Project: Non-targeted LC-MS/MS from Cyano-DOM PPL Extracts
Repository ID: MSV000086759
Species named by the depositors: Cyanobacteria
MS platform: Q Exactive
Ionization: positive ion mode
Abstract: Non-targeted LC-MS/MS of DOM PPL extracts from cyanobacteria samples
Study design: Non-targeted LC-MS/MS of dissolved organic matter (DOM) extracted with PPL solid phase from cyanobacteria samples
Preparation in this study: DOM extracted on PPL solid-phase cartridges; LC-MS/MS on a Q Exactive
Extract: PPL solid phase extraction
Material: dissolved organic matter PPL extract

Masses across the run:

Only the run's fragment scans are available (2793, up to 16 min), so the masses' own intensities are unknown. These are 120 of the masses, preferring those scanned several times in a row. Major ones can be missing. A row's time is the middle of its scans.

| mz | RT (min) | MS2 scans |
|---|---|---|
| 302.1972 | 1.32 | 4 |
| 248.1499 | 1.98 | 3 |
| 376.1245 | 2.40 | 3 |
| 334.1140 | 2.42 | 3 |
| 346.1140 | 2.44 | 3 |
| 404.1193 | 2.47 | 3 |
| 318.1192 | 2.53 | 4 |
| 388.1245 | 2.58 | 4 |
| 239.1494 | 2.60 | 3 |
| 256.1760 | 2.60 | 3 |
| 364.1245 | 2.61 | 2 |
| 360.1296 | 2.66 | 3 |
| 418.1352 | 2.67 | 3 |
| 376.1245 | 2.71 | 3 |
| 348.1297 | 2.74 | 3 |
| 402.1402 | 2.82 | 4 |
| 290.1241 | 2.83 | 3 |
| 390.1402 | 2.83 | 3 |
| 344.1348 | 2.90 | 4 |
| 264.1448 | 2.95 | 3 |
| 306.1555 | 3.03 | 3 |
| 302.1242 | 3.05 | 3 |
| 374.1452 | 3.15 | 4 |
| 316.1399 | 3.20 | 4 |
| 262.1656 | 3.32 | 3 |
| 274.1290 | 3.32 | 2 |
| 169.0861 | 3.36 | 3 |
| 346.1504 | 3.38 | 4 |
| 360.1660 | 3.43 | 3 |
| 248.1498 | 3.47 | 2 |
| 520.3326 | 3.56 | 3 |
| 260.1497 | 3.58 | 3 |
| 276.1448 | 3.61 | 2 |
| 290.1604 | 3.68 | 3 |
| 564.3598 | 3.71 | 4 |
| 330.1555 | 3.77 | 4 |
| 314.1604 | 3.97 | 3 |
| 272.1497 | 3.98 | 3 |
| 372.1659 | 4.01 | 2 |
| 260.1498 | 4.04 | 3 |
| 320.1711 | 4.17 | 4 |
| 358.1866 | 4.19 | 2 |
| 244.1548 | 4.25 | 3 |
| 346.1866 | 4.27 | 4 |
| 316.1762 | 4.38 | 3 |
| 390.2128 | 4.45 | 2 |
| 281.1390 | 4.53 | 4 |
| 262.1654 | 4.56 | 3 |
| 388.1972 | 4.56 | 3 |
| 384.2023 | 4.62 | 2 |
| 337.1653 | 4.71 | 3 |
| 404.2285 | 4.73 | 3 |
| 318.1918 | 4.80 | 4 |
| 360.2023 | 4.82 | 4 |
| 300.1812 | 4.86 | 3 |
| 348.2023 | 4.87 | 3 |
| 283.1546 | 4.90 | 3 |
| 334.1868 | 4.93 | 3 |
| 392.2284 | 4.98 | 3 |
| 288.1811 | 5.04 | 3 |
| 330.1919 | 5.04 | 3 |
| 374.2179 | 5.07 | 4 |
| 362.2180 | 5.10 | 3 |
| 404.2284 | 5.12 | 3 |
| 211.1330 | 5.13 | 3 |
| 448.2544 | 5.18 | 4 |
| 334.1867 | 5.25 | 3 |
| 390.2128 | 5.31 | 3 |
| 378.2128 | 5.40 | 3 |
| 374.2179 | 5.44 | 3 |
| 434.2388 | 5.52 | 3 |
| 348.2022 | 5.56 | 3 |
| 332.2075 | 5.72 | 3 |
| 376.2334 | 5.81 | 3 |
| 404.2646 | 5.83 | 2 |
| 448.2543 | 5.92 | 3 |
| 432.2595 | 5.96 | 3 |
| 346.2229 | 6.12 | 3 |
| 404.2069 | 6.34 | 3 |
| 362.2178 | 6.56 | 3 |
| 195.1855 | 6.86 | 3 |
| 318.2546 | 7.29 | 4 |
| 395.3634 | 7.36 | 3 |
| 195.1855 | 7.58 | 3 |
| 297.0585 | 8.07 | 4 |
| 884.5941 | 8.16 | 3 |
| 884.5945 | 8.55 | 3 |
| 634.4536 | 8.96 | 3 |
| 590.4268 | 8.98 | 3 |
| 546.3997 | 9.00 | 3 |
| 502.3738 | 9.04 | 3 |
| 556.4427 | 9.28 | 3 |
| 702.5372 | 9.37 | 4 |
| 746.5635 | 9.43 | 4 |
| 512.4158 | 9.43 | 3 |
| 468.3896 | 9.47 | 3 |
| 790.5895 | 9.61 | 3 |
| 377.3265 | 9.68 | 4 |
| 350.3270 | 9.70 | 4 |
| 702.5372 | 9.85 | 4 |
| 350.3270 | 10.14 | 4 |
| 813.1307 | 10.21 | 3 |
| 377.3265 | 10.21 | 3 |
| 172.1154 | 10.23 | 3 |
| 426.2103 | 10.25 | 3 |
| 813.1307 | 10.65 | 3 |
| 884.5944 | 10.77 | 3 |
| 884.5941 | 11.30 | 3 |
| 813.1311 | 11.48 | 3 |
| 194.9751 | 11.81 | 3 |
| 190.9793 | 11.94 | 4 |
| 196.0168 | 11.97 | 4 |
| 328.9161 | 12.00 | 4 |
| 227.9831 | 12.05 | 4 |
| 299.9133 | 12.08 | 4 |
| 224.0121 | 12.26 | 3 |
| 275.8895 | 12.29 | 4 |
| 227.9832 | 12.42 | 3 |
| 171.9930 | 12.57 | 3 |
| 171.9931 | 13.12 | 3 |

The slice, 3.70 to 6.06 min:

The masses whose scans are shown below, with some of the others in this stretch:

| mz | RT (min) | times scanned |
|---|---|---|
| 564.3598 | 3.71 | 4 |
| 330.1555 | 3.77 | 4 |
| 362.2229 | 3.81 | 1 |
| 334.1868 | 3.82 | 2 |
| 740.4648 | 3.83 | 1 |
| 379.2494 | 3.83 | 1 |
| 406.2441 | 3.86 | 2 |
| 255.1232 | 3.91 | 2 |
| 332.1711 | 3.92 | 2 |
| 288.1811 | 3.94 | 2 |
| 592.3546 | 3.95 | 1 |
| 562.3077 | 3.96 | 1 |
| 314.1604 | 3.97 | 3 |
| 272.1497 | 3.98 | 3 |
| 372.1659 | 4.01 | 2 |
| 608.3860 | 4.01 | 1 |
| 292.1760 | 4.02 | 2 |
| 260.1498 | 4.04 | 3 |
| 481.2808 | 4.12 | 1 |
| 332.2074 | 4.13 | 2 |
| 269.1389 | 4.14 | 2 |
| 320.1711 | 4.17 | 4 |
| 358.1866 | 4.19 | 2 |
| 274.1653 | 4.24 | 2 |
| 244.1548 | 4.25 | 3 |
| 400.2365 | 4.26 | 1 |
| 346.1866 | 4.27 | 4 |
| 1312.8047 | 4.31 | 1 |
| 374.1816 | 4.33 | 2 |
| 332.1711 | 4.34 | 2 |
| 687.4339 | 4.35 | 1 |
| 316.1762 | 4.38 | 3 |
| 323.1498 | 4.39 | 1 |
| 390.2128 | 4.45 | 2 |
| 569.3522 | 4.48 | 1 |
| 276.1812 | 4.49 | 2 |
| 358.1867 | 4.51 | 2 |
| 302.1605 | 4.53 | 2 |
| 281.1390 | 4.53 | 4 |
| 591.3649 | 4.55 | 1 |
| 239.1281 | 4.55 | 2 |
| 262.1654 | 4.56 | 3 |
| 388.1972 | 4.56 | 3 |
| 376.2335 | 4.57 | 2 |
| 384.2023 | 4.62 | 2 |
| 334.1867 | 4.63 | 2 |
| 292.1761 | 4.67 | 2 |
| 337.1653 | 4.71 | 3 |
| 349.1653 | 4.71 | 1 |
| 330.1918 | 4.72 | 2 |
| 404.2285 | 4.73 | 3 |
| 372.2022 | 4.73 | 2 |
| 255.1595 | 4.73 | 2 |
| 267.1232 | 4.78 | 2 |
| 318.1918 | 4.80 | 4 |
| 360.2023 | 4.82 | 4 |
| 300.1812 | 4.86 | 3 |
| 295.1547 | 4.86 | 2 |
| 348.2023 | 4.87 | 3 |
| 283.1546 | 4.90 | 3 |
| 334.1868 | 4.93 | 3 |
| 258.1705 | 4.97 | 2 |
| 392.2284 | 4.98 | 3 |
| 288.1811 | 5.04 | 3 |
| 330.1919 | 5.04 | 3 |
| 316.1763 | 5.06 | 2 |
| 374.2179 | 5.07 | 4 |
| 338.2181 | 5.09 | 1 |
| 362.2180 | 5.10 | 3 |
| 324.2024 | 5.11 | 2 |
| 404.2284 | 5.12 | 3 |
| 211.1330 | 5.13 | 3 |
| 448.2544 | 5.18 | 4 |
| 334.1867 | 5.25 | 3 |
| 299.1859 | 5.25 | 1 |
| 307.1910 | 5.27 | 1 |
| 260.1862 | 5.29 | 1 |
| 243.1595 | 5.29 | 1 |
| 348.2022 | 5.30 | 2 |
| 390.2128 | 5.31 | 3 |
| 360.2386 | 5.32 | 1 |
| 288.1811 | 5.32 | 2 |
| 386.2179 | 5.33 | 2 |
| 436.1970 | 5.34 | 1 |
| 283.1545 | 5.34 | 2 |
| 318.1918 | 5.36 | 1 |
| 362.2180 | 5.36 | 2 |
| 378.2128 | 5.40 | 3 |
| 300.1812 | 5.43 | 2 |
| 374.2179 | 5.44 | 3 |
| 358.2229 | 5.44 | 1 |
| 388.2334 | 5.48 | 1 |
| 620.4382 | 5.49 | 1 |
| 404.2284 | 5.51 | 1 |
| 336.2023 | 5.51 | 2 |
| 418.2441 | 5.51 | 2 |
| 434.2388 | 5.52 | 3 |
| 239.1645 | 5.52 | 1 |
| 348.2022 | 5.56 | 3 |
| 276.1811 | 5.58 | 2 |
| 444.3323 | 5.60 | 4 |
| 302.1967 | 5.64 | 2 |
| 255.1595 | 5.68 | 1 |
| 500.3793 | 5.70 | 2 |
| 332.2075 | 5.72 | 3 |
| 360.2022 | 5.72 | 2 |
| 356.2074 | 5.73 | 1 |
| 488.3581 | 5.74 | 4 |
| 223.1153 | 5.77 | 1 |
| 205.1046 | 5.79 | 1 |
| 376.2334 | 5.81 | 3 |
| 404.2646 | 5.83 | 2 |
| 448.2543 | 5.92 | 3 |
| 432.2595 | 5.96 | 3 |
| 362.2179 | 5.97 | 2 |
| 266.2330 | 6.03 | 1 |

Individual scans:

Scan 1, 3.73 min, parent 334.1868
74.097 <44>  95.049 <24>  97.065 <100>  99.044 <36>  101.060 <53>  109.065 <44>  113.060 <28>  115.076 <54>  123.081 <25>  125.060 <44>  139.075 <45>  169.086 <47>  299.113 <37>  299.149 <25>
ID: Best ion formula, uncertain: C15H28NO7+. A better scan would help confirm this. Confidence 0.67.
Peaks: 95.049: C6H7O+; 97.065: C6H9O+; 99.044: C5H7O2+; 101.060: C5H9O2+; 109.065: C7H9O+; 113.060: C6H9O2+; 115.076: C6H11O2+; 123.081: C8H11O+; 125.060: C7H9O2+; 139.075: C8H11O2+; 169.086: C9H13O3+; 299.149: C15H23O6+ (loss of H2O + NH3)

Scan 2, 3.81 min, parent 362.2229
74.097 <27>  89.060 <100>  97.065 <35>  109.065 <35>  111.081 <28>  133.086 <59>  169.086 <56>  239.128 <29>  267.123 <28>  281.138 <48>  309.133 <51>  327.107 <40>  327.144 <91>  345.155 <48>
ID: Fragments with one fitting formula: 89.060 C4H9O2+, 74.097 C4H12N+. Commonly read as 89.060 (polyethylene glycol unit), though other structures fit.

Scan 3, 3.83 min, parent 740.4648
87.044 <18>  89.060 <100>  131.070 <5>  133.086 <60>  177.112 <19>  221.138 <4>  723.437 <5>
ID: [M+NH4]+ of C32H66O17, probably HO-PEG16-OH, OCCOCCOCCOCCOCCOCCOCCOCCOCCOCCOCCOCCOCCOCCOCCOCCO. Confidence 0.84. Likely class: Organooxygen compounds.
Structure candidates for C32H66O17 [M+NH4]+, most likely first: 0.84 HO-PEG16-OH, OCCOCCOCCOCCOCCOCCOCCOCCOCCOCCOCCOCCOCCOCCOCCOCCO; 0.16 other
Peaks: 87.044: C4H7O2+; 89.060: C4H9O2+ (*CCOCCO); 131.070: C6H11O3+; 133.086: C6H13O3+ (*CCOCCOCCO); 177.112: C8H17O4+ (*CCOCCOCCOCCO); 221.138: C10H21O5+ (*CCOCCOCCOCCOCCO); 723.437: C32H67O17+ (loss of NH3)

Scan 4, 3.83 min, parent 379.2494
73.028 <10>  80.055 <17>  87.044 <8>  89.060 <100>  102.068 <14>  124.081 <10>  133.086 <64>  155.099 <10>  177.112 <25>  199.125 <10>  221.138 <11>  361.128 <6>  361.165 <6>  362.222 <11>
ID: Best ion formula, uncertain: C22H35O5+. Confidence 0.74.
Peaks: 73.028: C3H5O2+; 87.044: C4H7O2+

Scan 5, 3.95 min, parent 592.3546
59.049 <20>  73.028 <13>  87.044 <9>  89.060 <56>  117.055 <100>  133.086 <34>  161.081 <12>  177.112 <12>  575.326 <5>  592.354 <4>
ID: [M+NH4]+ of C25H50O14, probably COC(=O)COCCOCCOCCOCCOCCOCCOCCOCCOCCOCCOCCO. Confidence 0.73. Likely class: Carboxylic acids and derivatives.
Structure candidates for C25H50O14 [M+NH4]+, most likely first: 0.73 COC(=O)COCCOCCOCCOCCOCCOCCOCCOCCOCCOCCOCCO; 0.27 other
Peaks: 59.049: C3H7O+; 73.028: C3H5O2+; 87.044: C4H7O2+; 89.060: C4H9O2+ (*CCOCCO); 117.055: C5H9O3+; 133.086: C6H13O3+ (*CCOCCOCCO); 161.081: C7H13O4+; 177.112: C8H17O4+ (*CCOCCOCCOCCO); 575.326: C25H51O14+ (loss of NH3); 592.354: precursor

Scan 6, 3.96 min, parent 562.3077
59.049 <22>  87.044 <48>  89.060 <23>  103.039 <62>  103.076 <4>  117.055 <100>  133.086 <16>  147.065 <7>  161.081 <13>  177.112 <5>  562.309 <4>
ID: Tentatively COC(=O)COCCOCCOCCOCCOCCOCCOCCOCCOCCOCC(=O)O (C23H44O14, [M+NH4]+). Confidence 0.62. Likely class: Carboxylic acids and derivatives.
Structure candidates for C23H44O14 [M+NH4]+, most likely first: 0.62 COC(=O)COCCOCCOCCOCCOCCOCCOCCOCCOCCOCC(=O)O; 0.38 other
Peaks: 59.049: C3H7O+; 87.044: C4H7O2+; 89.060: C4H9O2+; 103.039: C4H7O3+; 103.076: C5H11O2+; 117.055: C5H9O3+; 133.086: C6H13O3+; 147.065: C6H11O4+; 161.081: C7H13O4+; 177.112: C8H17O4+; 562.309: precursor

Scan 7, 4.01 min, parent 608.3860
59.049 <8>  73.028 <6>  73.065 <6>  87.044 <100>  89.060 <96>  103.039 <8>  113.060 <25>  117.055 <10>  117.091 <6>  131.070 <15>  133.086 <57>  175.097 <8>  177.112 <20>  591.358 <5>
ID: [M+NH4]+ of C26H54O14, probably HO-PEG13-OH, OCCOCCOCCOCCOCCOCCOCCOCCOCCOCCOCCOCCOCCO. Confidence 0.78. Likely class: Organooxygen compounds.
Structure candidates for C26H54O14 [M+NH4]+, most likely first: 0.78 HO-PEG13-OH, OCCOCCOCCOCCOCCOCCOCCOCCOCCOCCOCCOCCOCCO; 0.22 other
Peaks: 59.049: C3H7O+; 73.028: C3H5O2+; 73.065: C4H9O+; 87.044: C4H7O2+; 89.060: C4H9O2+ (*CCOCCO); 103.039: C4H7O3+; 113.060: C6H9O2+; 117.055: C5H9O3+; 117.091: C6H13O2+; 131.070: C6H11O3+; 133.086: C6H13O3+ (*CCOCCOCCO); 175.097: C8H15O4+; 177.112: C8H17O4+ (*CCOCCOCCOCCO); 591.358: C26H55O14+ (loss of NH3)

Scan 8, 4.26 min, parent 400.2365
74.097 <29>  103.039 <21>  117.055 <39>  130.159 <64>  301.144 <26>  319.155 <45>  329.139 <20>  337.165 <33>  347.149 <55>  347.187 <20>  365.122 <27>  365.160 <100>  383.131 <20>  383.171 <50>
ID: Fragments with one fitting formula: 130.159 C8H20N+, 117.055 C5H9O3+, 103.039 C4H7O3+, 74.097 C4H12N+.

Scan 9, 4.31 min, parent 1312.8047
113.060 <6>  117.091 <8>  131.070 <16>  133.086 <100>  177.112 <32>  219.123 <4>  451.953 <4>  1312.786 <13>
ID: Ion C58H122NO30+, likely [M+NH4]+ of C58H118O30; structure open. Confidence 0.79.
Structure candidates for C58H118O30 [M+NH4]+, most likely first: 0.46 OCCOCCOCCOCCOCCOCCOCCOCCOCCOCCOCCOCCOCCOCCOCCOCCOCCOCCOCCOCCOCCOCCOCCOCCOCCOCCOCCOCCOCCO; 0.54 other
Peaks: 113.060: C6H9O2+; 117.091: C6H13O2+; 131.070: C6H11O3+; 133.086: C6H13O3+; 177.112: C8H17O4+; 219.123: C10H19O5+

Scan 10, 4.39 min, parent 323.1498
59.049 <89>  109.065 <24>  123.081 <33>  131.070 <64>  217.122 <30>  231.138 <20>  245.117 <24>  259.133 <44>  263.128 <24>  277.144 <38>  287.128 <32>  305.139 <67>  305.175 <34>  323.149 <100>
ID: Ion C17H23O6+, likely [M+H]+ of C17H22O6; structure open. Confidence 0.83.
Peaks: 59.049: C3H7O+; 109.065: C7H9O+; 123.081: C8H11O+; 131.070: C6H11O3+; 217.122: C14H17O2+; 231.138: C15H19O2+ (loss of C2H4O4); 245.117: C15H17O3+ (loss of C2H6O3); 259.133: C16H19O3+ (loss of CH2O2 + H2O); 263.128: C15H19O4+ (loss of C2H4O2); 277.144: C16H21O4+ (loss of CH2O2); 287.128: C17H19O4+ (loss of 2 H2O); 305.139: C17H21O5+ (loss of H2O); 323.149: precursor

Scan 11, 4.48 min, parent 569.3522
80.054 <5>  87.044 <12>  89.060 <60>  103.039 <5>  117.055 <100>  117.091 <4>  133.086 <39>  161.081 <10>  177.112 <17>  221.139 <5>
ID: Fragments with one fitting formula: 117.055 C5H9O3+, 89.060 C4H9O2+, 87.044 C4H7O2+. Commonly read as 89.060 (polyethylene glycol unit), though other structures fit.

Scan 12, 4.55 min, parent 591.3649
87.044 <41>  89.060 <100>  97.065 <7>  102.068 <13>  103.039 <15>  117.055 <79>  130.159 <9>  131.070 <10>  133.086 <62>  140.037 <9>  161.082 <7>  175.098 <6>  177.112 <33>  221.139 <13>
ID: Fragments with one fitting formula: 130.159 C8H20N+, 117.055 C5H9O3+, 103.039 C4H7O3+, 89.060 C4H9O2+, 87.044 C4H7O2+. Commonly read as 89.060 (polyethylene glycol unit), though other structures fit. Tentative formulas, best first: C32H51N2O8+ 0.12.

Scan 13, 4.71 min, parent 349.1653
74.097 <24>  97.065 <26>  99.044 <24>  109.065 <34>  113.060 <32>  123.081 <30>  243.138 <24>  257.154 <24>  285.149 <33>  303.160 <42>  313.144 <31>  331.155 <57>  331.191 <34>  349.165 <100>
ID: Ion C19H25O6+, likely [M+H]+ of C19H24O6; structure open. Confidence 0.82.
Peaks: 97.065: C6H9O+; 99.044: C5H7O2+; 109.065: C7H9O+; 113.060: C6H9O2+; 123.081: C8H11O+; 243.138: C16H19O2+; 257.154: C17H21O2+ (loss of C2H4O4); 285.149: C18H21O3+ (loss of CH2O2 + H2O); 303.160: C18H23O4+ (loss of CH2O2); 313.144: C19H21O4+ (loss of 2 H2O); 331.155: C19H23O5+ (loss of H2O); 349.165: precursor

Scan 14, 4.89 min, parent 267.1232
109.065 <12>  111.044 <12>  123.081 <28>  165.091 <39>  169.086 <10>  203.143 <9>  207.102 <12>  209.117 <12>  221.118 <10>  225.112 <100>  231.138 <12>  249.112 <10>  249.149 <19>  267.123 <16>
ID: Ion C14H19O5+, likely [M+H]+ of C14H18O5; structure open. Confidence 0.85.
Peaks: 109.065: C7H9O+; 111.044: C6H7O2+; 123.081: C8H11O+; 165.091: C10H13O2+; 169.086: C9H13O3+ (loss of C5H6O2); 207.102: C12H15O3+ (loss of C2H4O2); 209.117: C12H17O3+ (loss of C2H2O2); 221.118: C13H17O3+ (loss of CH2O2); 225.112: C12H17O4+ (loss of C2H2O); 249.112: C14H17O4+ (loss of H2O); 267.123: precursor

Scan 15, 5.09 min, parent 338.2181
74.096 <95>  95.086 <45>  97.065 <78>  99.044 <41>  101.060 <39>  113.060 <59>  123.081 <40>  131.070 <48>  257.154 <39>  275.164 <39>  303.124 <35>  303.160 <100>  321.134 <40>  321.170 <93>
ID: Composition C15H32NO7+; not identified further. A better scan would help confirm this. Confidence 0.93.
Peaks: 95.086: C7H11+; 97.065: C6H9O+; 99.044: C5H7O2+; 101.060: C5H9O2+; 113.060: C6H9O2+; 123.081: C8H11O+; 131.070: C6H11O3+

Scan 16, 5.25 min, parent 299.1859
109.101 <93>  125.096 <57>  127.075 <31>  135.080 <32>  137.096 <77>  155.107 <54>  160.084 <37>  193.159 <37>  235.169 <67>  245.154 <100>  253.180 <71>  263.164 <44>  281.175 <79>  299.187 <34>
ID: Composition C16H27O5+; not identified further. Confidence 0.99.
Peaks: 109.101: C8H13+; 125.096: C8H13O+; 127.075: C7H11O2+; 135.080: C9H11O+; 137.096: C9H13O+; 155.107: C9H15O2+; 193.159: C13H21O+; 235.169: C15H23O2+ (loss of CH2O2 + H2O); 245.154: C16H21O2+ (loss of 3 H2O); 253.180: C15H25O3+ (loss of CH2O2); 263.164: C16H23O3+ (loss of 2 H2O); 281.175: C16H25O4+ (loss of H2O); 299.187: precursor

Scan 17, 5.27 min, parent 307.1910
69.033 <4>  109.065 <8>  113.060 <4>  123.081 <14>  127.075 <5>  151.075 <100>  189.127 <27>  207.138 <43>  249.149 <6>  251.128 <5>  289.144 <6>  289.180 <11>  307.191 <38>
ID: Composition C18H27O4+; not identified further. Confidence 1.00.
Peaks: 69.033: C4H5O+; 109.065: C7H9O+; 113.060: C6H9O2+; 123.081: C8H11O+; 127.075: C7H11O2+; 151.075: C9H11O2+; 189.127: C13H17O+; 207.138: C13H19O2+; 249.149: C15H21O3+ (loss of C3H6O); 251.128: C14H19O4+ (loss of C4H8); 289.180: C18H25O3+ (loss of H2O); 307.191: precursor

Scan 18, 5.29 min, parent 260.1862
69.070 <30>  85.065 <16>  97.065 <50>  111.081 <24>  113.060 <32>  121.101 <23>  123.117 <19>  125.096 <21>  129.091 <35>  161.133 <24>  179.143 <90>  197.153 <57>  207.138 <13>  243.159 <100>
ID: Composition C13H26NO4+; not identified further. Confidence 1.00.
Peaks: 69.070: C5H9+; 85.065: C5H9O+; 97.065: C6H9O+; 111.081: C7H11O+; 113.060: C6H9O2+; 121.101: C9H13+; 123.117: C9H15+; 125.096: C8H13O+; 129.091: C7H13O2+; 161.133: C12H17+; 179.143: C12H19O+; 197.153: C12H21O2+ (loss of CH5NO2); 207.138: C13H19O2+ (loss of 2 H2O + NH3); 243.159: C13H23O4+ (loss of NH3)

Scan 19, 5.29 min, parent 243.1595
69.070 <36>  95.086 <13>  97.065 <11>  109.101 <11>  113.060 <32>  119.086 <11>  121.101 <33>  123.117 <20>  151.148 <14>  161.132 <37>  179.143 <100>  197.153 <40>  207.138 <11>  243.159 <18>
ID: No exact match. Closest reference: FA 12:2;O2 ([M+H]+ 229.1434), shifted by +14.0157 (+CH2). Formula C13H22O4, [M+H]+. Treat the relationship as a lead only.
Peaks: 69.070: C5H9+; 95.086: C7H11+; 97.065: C6H9O+; 109.101: C8H13+; 113.060: C6H9O2+; 119.086: C9H11+; 121.101: C9H13+; 123.117: C9H15+; 151.148: C11H19+ (loss of C2H4O4); 161.132: C12H17+; 179.143: C12H19O+ (loss of CH2O2 + H2O); 197.153: C12H21O2+ (loss of CH2O2); 207.138: C13H19O2+ (loss of 2 H2O); 243.159: precursor

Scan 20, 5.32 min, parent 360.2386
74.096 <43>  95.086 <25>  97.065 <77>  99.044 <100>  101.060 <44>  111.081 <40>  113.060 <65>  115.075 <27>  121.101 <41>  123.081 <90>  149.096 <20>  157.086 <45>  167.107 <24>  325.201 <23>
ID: Composition C18H34NO6+; not identified further. Confidence 0.93.
Peaks: 95.086: C7H11+; 97.065: C6H9O+; 99.044: C5H7O2+; 101.060: C5H9O2+; 111.081: C7H11O+; 113.060: C6H9O2+; 115.075: C6H11O2+; 121.101: C9H13+; 123.081: C8H11O+; 149.096: C10H13O+; 157.086: C8H13O3+; 167.107: C10H15O2+; 325.201: C18H29O5+ (loss of H2O + NH3)

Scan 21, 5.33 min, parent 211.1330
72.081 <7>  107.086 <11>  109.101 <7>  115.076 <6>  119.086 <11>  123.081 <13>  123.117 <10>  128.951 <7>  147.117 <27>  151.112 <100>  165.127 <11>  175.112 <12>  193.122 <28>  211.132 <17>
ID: Composition C12H19O3+; not identified further. Confidence 1.00.
Peaks: 107.086: C8H11+; 109.101: C8H13+; 115.076: C6H11O2+ (loss of C6H8O); 119.086: C9H11+ (loss of C3H8O3); 123.081: C8H11O+ (loss of C4H8O2); 123.117: C9H15+ (loss of C3H4O3); 147.117: C11H15+ (loss of CH2O2 + H2O); 151.112: C10H15O+ (loss of C2H4O2); 165.127: C11H17O+ (loss of CH2O2); 175.112: C12H15O+ (loss of 2 H2O); 193.122: C12H17O2+ (loss of H2O); 211.132: precursor

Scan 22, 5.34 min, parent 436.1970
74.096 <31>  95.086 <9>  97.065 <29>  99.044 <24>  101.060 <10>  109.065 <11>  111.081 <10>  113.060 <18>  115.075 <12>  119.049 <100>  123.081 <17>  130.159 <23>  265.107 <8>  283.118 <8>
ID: Composition C22H30NO8+; not identified further. Confidence 0.93.
Peaks: 95.086: C7H11+; 97.065: C6H9O+; 99.044: C5H7O2+; 101.060: C5H9O2+; 109.065: C7H9O+; 111.081: C7H11O+; 113.060: C6H9O2+; 115.075: C6H11O2+; 119.049: C8H7O+; 123.081: C8H11O+; 265.107: C14H17O5+; 283.118: C14H19O6+

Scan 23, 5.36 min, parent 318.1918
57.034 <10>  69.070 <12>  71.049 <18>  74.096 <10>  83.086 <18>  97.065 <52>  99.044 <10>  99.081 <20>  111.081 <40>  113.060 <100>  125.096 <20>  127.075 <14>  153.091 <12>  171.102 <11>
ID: Composition C15H28NO6+; not identified further. Confidence 0.99.
Peaks: 57.034: C3H5O+; 69.070: C5H9+; 71.049: C4H7O+; 83.086: C6H11+; 97.065: C6H9O+; 99.044: C5H7O2+; 99.081: C6H11O+; 111.081: C7H11O+; 113.060: C6H9O2+; 125.096: C8H13O+; 127.075: C7H11O2+; 153.091: C9H13O2+; 171.102: C9H15O3+

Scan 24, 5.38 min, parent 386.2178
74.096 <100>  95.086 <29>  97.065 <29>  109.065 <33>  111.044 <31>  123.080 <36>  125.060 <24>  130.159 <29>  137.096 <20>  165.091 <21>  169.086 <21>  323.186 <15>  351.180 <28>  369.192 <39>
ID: Best ion formula, uncertain: C19H32NO7+. Confidence 0.84.
Peaks: 95.086: C7H11+; 97.065: C6H9O+; 109.065: C7H9O+; 111.044: C6H7O2+; 123.080: C8H11O+; 125.060: C7H9O2+; 137.096: C9H13O+; 165.091: C10H13O2+; 169.086: C9H13O3+; 323.186: C18H27O5+ (loss of CH5NO2); 351.180: C19H27O6+ (loss of H2O + NH3); 369.192: C19H29O7+ (loss of NH3)

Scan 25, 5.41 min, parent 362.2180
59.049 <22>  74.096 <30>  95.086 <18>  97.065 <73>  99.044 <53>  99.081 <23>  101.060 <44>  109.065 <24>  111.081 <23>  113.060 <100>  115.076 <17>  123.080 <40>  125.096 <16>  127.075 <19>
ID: Composition C17H32NO7+; not identified further. Confidence 0.98.
Peaks: 59.049: C3H7O+; 95.086: C7H11+; 97.065: C6H9O+; 99.044: C5H7O2+; 99.081: C6H11O+; 101.060: C5H9O2+; 109.065: C7H9O+; 111.081: C7H11O+; 113.060: C6H9O2+; 115.076: C6H11O2+; 123.080: C8H11O+; 125.096: C8H13O+; 127.075: C7H11O2+

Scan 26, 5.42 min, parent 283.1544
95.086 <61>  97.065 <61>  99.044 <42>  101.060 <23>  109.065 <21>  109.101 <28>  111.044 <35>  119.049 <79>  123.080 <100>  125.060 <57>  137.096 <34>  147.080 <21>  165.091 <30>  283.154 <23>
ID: Composition C15H23O5+; not identified further. Confidence 1.00.
Peaks: 95.086: C7H11+; 97.065: C6H9O+; 99.044: C5H7O2+; 101.060: C5H9O2+; 109.065: C7H9O+; 109.101: C8H13+; 111.044: C6H7O2+; 119.049: C8H7O+; 123.080: C8H11O+; 125.060: C7H9O2+; 137.096: C9H13O+; 147.080: C10H11O+; 165.091: C10H13O2+; 283.154: precursor

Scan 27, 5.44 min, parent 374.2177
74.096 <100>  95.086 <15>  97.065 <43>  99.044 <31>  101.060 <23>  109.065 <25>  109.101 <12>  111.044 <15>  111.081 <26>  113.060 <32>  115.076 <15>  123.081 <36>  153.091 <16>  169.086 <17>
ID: Composition C18H32NO7+; not identified further. Confidence 0.93.
Peaks: 95.086: C7H11+; 97.065: C6H9O+; 99.044: C5H7O2+; 101.060: C5H9O2+; 109.065: C7H9O+; 109.101: C8H13+; 111.044: C6H7O2+; 111.081: C7H11O+; 113.060: C6H9O2+; 115.076: C6H11O2+; 123.081: C8H11O+; 153.091: C9H13O2+; 169.086: C9H13O3+

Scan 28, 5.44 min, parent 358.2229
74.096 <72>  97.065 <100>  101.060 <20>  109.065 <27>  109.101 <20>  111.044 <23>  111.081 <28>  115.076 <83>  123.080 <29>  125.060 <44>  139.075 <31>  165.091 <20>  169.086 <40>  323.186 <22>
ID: Composition C18H32NO6+; not identified further. Confidence 0.97.
Peaks: 97.065: C6H9O+; 101.060: C5H9O2+; 109.065: C7H9O+; 109.101: C8H13+; 111.044: C6H7O2+; 111.081: C7H11O+; 115.076: C6H11O2+; 123.080: C8H11O+; 125.060: C7H9O2+; 139.075: C8H11O2+; 165.091: C10H13O2+; 169.086: C9H13O3+; 323.186: C18H27O5+ (loss of H2O + NH3)

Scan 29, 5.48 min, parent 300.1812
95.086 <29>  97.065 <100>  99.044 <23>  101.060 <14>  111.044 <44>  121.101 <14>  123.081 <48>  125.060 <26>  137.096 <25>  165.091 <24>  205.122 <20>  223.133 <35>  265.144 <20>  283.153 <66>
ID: Composition C15H26NO5+; not identified further. Confidence 0.97.
Peaks: 95.086: C7H11+; 97.065: C6H9O+; 99.044: C5H7O2+; 101.060: C5H9O2+; 111.044: C6H7O2+; 121.101: C9H13+; 123.081: C8H11O+; 125.060: C7H9O2+; 137.096: C9H13O+; 165.091: C10H13O2+; 205.122: C13H17O2+; 223.133: C13H19O3+ (loss of C2H7NO2); 265.144: C15H21O4+ (loss of H2O + NH3); 283.153: C15H23O5+ (loss of NH3)

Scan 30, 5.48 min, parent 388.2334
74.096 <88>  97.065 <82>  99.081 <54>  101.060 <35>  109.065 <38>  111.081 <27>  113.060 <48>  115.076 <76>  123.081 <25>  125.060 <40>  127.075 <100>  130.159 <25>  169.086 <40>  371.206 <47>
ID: Composition C19H34NO7+; not identified further. Confidence 0.98.
Peaks: 97.065: C6H9O+; 99.081: C6H11O+; 101.060: C5H9O2+; 109.065: C7H9O+; 111.081: C7H11O+; 113.060: C6H9O2+; 115.076: C6H11O2+; 123.081: C8H11O+; 125.060: C7H9O2+; 127.075: C7H11O2+; 169.086: C9H13O3+; 371.206: C19H31O7+ (loss of NH3)

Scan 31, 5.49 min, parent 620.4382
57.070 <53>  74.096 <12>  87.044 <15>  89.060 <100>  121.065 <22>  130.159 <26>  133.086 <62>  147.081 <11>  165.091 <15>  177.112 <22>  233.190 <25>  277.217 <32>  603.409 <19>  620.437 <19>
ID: Composition C32H62NO10+; not identified further. Confidence 1.00.
Peaks: 57.070: C4H9+; 87.044: C4H7O2+; 89.060: C4H9O2+; 121.065: C8H9O+; 133.086: C6H13O3+; 147.081: C10H11O+; 165.091: C10H13O2+; 177.112: C8H17O4+; 233.190: C16H25O+; 277.217: C18H29O2+; 603.409: C32H59O10+ (loss of NH3); 620.437: precursor

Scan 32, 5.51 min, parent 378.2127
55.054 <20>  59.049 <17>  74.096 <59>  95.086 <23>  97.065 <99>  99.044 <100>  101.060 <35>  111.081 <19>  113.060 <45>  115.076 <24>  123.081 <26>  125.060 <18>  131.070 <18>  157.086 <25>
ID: Composition C17H32NO8+; not identified further. Confidence 0.91.
Peaks: 55.054: C4H7+; 59.049: C3H7O+; 95.086: C7H11+; 97.065: C6H9O+; 99.044: C5H7O2+; 101.060: C5H9O2+; 111.081: C7H11O+; 113.060: C6H9O2+; 115.076: C6H11O2+; 123.081: C8H11O+; 125.060: C7H9O2+; 131.070: C6H11O3+; 157.086: C8H13O3+

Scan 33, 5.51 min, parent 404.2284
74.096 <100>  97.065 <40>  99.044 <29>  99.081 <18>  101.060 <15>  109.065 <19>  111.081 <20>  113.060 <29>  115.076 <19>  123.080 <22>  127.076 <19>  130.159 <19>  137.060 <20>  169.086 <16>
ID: Best ion formula, uncertain: C19H34NO8+. Confidence 0.76.
Peaks: 97.065: C6H9O+; 99.044: C5H7O2+; 99.081: C6H11O+; 101.060: C5H9O2+; 109.065: C7H9O+; 111.081: C7H11O+; 113.060: C6H9O2+; 115.076: C6H11O2+; 123.080: C8H11O+; 127.076: C7H11O2+; 137.060: C8H9O2+; 169.086: C9H13O3+

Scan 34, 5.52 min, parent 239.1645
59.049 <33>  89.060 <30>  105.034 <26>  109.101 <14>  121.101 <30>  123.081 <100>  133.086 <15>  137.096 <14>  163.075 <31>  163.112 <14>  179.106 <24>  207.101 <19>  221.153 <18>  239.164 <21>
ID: Ion C14H23O3+, likely [M+H]+ of C14H22O3; structure open. Confidence 0.87.
Peaks: 59.049: C3H7O+; 105.034: C7H5O+; 109.101: C8H13+; 121.101: C9H13+; 123.081: C8H11O+; 137.096: C9H13O+; 163.112: C11H15O+ (loss of C3H8O2); 179.106: C11H15O2+ (loss of C3H8O); 221.153: C14H21O2+ (loss of H2O); 239.164: precursor

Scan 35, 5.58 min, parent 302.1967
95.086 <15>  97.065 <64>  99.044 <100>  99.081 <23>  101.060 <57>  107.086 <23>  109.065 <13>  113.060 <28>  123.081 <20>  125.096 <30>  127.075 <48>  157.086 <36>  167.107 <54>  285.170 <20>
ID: Composition C15H28NO5+; not identified further. Confidence 0.98.
Peaks: 95.086: C7H11+; 97.065: C6H9O+; 99.044: C5H7O2+; 99.081: C6H11O+; 101.060: C5H9O2+; 107.086: C8H11+; 109.065: C7H9O+; 113.060: C6H9O2+; 123.081: C8H11O+; 125.096: C8H13O+; 127.075: C7H11O2+; 157.086: C8H13O3+; 167.107: C10H15O2+; 285.170: C15H25O5+ (loss of NH3)

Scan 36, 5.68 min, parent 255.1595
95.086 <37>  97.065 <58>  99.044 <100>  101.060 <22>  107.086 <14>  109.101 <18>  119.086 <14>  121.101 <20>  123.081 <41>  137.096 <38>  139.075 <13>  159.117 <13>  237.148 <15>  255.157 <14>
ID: Composition C14H23O4+; not identified further. Confidence 0.99.
Peaks: 95.086: C7H11+; 97.065: C6H9O+; 99.044: C5H7O2+; 101.060: C5H9O2+; 107.086: C8H11+; 109.101: C8H13+; 119.086: C9H11+; 121.101: C9H13+; 123.081: C8H11O+; 137.096: C9H13O+; 139.075: C8H11O2+; 159.117: C12H15+; 237.148: C14H21O3+ (loss of H2O); 255.157: precursor

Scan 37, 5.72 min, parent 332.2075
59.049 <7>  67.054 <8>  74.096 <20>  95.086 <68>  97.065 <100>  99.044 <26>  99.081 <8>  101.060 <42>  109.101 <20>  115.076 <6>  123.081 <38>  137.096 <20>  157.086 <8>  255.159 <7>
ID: Composition C16H30NO6+; not identified further. Confidence 0.97.
Peaks: 59.049: C3H7O+; 67.054: C5H7+; 95.086: C7H11+; 97.065: C6H9O+; 99.044: C5H7O2+; 99.081: C6H11O+; 101.060: C5H9O2+; 109.101: C8H13+; 115.076: C6H11O2+; 123.081: C8H11O+; 137.096: C9H13O+; 157.086: C8H13O3+; 255.159: C14H23O4+ (loss of C2H7NO2)

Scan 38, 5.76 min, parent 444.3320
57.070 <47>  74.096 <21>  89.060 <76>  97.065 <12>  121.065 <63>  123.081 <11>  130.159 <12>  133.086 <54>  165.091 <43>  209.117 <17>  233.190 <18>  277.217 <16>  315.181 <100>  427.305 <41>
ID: Composition C24H46NO6+; not identified further. Confidence 1.00. Likely class: Benzene and substituted derivatives.
Peaks: 57.070: C4H9+; 97.065: C6H9O+; 121.065: C8H9O+; 123.081: C8H11O+; 165.091: C10H13O2+; 209.117: C12H17O3+; 233.190: C16H25O+; 315.181: C16H27O6+; 427.305: C24H43O6+ (loss of NH3)

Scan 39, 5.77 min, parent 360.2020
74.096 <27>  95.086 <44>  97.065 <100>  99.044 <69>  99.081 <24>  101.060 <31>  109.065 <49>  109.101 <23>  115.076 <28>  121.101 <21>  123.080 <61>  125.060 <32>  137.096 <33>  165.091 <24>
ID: Composition C17H30NO7+; not identified further. Confidence 0.92.
Peaks: 95.086: C7H11+; 97.065: C6H9O+; 99.044: C5H7O2+; 99.081: C6H11O+; 101.060: C5H9O2+; 109.065: C7H9O+; 109.101: C8H13+; 115.076: C6H11O2+; 121.101: C9H13+; 123.080: C8H11O+; 125.060: C7H9O2+; 137.096: C9H13O+; 165.091: C10H13O2+

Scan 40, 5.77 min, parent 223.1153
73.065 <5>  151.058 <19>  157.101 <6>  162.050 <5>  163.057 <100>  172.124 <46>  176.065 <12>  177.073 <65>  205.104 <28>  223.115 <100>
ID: Composition C13H19OS+; not identified further. Confidence 1.00. Likely class: Thiophenols.
Peaks: 73.065: C4H9O+; 151.058: C9H11S+ (loss of C4H8O); 157.101: C12H13+; 163.057: C10H11S+ (loss of C3H8O); 172.124: C13H16+•; 176.065: C11H12S+•; 177.073: C11H13S+ (loss of C2H6O); 205.104: C13H17S+ (loss of H2O); 223.115: precursor

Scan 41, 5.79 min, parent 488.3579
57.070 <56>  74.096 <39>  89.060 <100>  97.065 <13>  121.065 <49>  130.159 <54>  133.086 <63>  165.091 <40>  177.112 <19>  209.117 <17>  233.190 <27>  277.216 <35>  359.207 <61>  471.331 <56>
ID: Composition C26H50NO7+; not identified further. Confidence 1.00. Likely class: Benzene and substituted derivatives.
Peaks: 57.070: C4H9+; 97.065: C6H9O+; 121.065: C8H9O+; 165.091: C10H13O2+; 209.117: C12H17O3+; 233.190: C16H25O+; 359.207: C18H31O7+; 471.331: C26H47O7+ (loss of NH3)

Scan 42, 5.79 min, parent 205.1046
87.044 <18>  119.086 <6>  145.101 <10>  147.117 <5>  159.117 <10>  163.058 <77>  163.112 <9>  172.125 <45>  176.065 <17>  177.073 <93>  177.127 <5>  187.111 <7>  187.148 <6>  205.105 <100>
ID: Composition C13H17S+; not identified further. Confidence 0.99.
Peaks: 119.086: C9H11+ (loss of C4H6S); 145.101: C11H13+ (loss of C2H4S); 147.117: C11H15+ (loss of C2H2S); 159.117: C12H15+ (loss of CH2S); 163.058: C10H11S+ (loss of C3H6); 172.125: C13H16+•; 176.065: C11H12S+•; 177.073: C11H13S+ (loss of C2H4); 205.105: precursor

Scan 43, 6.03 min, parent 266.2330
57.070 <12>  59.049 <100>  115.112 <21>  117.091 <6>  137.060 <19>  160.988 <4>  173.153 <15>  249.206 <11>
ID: Tentatively Tri(propylene glycol) butyl ether, CCCCOCC(C)OCC(C)OCC(C)O or a related isomer (C13H28O4, [M+NH4]+). Confidence 0.55. Likely class: Organooxygen compounds.
Structure candidates for C13H28O4 [M+NH4]+, most likely first: 0.37 Tri(propylene glycol) butyl ether, CCCCOCC(C)OCC(C)OCC(C)O; 0.14 3-[3-(3-butoxypropoxy)propoxy]propan-1-ol, CCCCOCCCOCCCOCCCO; 0.49 other
Peaks: 57.070: C4H9+; 59.049: C3H7O+; 115.112: C7H15O+; 117.091: C6H13O2+; 173.153: C10H21O2+; 249.206: C13H29O4+ (loss of NH3)

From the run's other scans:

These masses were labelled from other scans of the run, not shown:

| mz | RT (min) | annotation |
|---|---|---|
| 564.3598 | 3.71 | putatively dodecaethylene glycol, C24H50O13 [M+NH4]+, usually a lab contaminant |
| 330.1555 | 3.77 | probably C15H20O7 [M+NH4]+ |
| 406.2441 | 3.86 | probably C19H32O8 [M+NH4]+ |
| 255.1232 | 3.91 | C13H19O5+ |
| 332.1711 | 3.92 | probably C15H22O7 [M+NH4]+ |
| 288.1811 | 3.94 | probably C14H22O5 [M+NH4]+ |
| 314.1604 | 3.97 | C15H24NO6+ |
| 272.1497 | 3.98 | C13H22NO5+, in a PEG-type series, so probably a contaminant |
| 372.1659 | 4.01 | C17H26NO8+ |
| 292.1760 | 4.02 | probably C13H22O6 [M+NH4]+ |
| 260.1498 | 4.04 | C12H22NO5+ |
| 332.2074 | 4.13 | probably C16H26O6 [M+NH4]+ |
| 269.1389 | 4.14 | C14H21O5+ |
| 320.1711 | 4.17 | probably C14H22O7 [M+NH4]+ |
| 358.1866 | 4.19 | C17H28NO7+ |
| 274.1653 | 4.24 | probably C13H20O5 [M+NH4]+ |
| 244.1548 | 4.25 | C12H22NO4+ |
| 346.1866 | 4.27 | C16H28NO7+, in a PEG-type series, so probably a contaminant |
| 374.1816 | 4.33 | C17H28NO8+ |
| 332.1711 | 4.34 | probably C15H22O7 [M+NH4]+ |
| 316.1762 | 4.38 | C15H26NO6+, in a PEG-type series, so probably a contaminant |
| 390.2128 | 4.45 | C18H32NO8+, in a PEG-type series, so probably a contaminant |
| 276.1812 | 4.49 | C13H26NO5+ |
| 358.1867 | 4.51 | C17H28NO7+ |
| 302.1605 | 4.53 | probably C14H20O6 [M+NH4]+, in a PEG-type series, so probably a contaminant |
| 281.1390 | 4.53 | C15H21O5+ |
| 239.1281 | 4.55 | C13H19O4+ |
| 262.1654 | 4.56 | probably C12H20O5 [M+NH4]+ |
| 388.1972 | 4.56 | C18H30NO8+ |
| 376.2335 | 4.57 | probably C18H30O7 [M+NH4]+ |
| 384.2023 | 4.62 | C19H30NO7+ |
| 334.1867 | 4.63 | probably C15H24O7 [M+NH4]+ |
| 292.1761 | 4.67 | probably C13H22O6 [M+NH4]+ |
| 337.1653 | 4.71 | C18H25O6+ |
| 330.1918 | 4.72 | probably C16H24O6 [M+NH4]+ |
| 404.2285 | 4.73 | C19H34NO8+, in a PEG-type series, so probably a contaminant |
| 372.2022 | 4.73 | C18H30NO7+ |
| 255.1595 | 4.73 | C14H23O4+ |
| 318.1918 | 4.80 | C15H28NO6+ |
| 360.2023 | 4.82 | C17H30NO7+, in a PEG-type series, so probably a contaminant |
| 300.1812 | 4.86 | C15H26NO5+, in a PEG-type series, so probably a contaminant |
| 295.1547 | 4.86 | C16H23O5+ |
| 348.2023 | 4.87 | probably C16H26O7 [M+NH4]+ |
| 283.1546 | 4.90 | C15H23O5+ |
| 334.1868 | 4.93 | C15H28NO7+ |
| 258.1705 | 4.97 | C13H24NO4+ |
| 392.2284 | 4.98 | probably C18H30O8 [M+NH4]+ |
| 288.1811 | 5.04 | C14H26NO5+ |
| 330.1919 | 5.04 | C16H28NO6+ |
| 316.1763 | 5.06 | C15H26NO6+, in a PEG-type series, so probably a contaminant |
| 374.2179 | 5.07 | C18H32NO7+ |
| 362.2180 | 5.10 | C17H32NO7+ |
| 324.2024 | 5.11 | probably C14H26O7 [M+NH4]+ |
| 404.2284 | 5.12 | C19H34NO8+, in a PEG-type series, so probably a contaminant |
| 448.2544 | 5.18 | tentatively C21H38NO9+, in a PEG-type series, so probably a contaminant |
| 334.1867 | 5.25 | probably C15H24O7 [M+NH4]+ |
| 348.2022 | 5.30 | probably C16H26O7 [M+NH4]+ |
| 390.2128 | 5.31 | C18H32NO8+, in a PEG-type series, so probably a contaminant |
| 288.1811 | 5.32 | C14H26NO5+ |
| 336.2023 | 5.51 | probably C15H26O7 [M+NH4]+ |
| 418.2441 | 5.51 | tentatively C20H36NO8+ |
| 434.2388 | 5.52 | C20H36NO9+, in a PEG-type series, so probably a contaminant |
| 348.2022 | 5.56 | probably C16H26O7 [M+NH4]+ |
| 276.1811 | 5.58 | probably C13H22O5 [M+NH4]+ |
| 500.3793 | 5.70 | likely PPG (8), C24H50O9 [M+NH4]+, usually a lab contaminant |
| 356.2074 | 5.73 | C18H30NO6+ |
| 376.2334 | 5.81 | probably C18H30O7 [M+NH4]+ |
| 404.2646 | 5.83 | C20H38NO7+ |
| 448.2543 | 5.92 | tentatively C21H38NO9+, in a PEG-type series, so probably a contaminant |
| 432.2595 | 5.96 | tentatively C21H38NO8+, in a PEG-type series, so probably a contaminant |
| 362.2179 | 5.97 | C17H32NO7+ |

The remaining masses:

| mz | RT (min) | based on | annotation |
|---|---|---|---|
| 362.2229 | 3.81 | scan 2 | no label |
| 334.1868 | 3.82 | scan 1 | tentatively C15H28NO7+ |
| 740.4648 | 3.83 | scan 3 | likely HO-PEG16-OH, C32H66O17 [M+NH4]+, usually a lab contaminant |
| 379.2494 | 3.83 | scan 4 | tentatively C22H35O5+, in a PEG-type series, so probably a contaminant |
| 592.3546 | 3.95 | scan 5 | likely COC(=O)COCCOCCOCCOCCOCCOCCOCCOCCOCCOCCOCCO, C25H50O14 [M+NH4]+, usually a lab contaminant |
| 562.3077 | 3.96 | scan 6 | tentatively COC(=O)COCCOCCOCCOCCOCCOCCOCCOCCOCCOCC(=O)O, C23H44O14 [M+NH4]+, usually a lab contaminant |
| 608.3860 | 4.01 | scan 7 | likely HO-PEG13-OH, C26H54O14 [M+NH4]+, usually a lab contaminant |
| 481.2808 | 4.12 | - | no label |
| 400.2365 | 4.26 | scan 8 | no label |
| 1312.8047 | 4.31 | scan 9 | probably C58H118O30 [M+NH4]+, in a PEG-type series, so probably a contaminant |
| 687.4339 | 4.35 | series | likely an ethoxylated polymer, in a series with steps of C2H4O |
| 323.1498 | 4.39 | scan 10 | probably C17H22O6 [M+H]+ |
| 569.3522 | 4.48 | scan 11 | no label |
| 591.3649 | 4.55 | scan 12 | no label |
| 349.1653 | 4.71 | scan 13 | probably C19H24O6 [M+H]+ |
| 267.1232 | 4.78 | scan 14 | probably C14H18O5 [M+H]+ |
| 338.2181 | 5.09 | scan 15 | probably C15H32NO7+ |
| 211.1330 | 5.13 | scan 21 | C12H19O3+ |
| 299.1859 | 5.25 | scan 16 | C16H27O5+ |
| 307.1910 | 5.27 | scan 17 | C18H27O4+ |
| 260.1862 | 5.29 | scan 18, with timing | probably [M+NH4]+ of the molecule that gives 243.1595 (C13H22O4) |
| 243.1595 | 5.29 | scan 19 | probably C13H22O4 [M+H]+ |
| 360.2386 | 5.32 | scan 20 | C18H34NO6+ |
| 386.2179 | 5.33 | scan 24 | tentatively C19H32NO7+ |
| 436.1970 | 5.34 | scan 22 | C22H30NO8+ |
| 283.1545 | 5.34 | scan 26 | C15H23O5+ |
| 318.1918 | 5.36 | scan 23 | C15H28NO6+ |
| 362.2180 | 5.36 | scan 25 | C17H32NO7+ |
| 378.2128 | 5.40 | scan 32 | C17H32NO8+ |
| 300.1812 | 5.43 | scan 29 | C15H26NO5+, in a PEG-type series, so probably a contaminant |
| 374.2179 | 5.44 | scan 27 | C18H32NO7+ |
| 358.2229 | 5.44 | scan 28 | C18H32NO6+ |
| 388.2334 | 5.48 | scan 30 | C19H34NO7+, in a PEG-type series, so probably a contaminant |
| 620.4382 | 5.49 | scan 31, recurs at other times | C32H62NO10+ (perhaps background, or a peak's tail) |
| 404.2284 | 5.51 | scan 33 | tentatively C19H34NO8+, in a PEG-type series, so probably a contaminant |
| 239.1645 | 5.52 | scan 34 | probably C14H22O3 [M+H]+ |
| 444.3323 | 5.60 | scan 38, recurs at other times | C24H46NO6+ (perhaps background, or a peak's tail) |
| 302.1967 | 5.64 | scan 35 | C15H28NO5+ |
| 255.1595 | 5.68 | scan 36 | C14H23O4+ |
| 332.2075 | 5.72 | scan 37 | C16H30NO6+ |
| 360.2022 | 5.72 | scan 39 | C17H30NO7+, in a PEG-type series, so probably a contaminant |
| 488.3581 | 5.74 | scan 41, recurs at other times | C26H50NO7+ (perhaps background, or a peak's tail) |
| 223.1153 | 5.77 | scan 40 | C13H19OS+ |
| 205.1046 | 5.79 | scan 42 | C13H17S+ |
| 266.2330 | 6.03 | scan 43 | tentatively Tri(propylene glycol) butyl ether or an isomer, C13H28O4 [M+NH4]+, usually a lab contaminant |

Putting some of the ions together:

- At 5.29 min, 2 masses probably come from one molecule, C13H22O4: 243.1595 [M+H]+ and 260.1862 [M+NH4]+.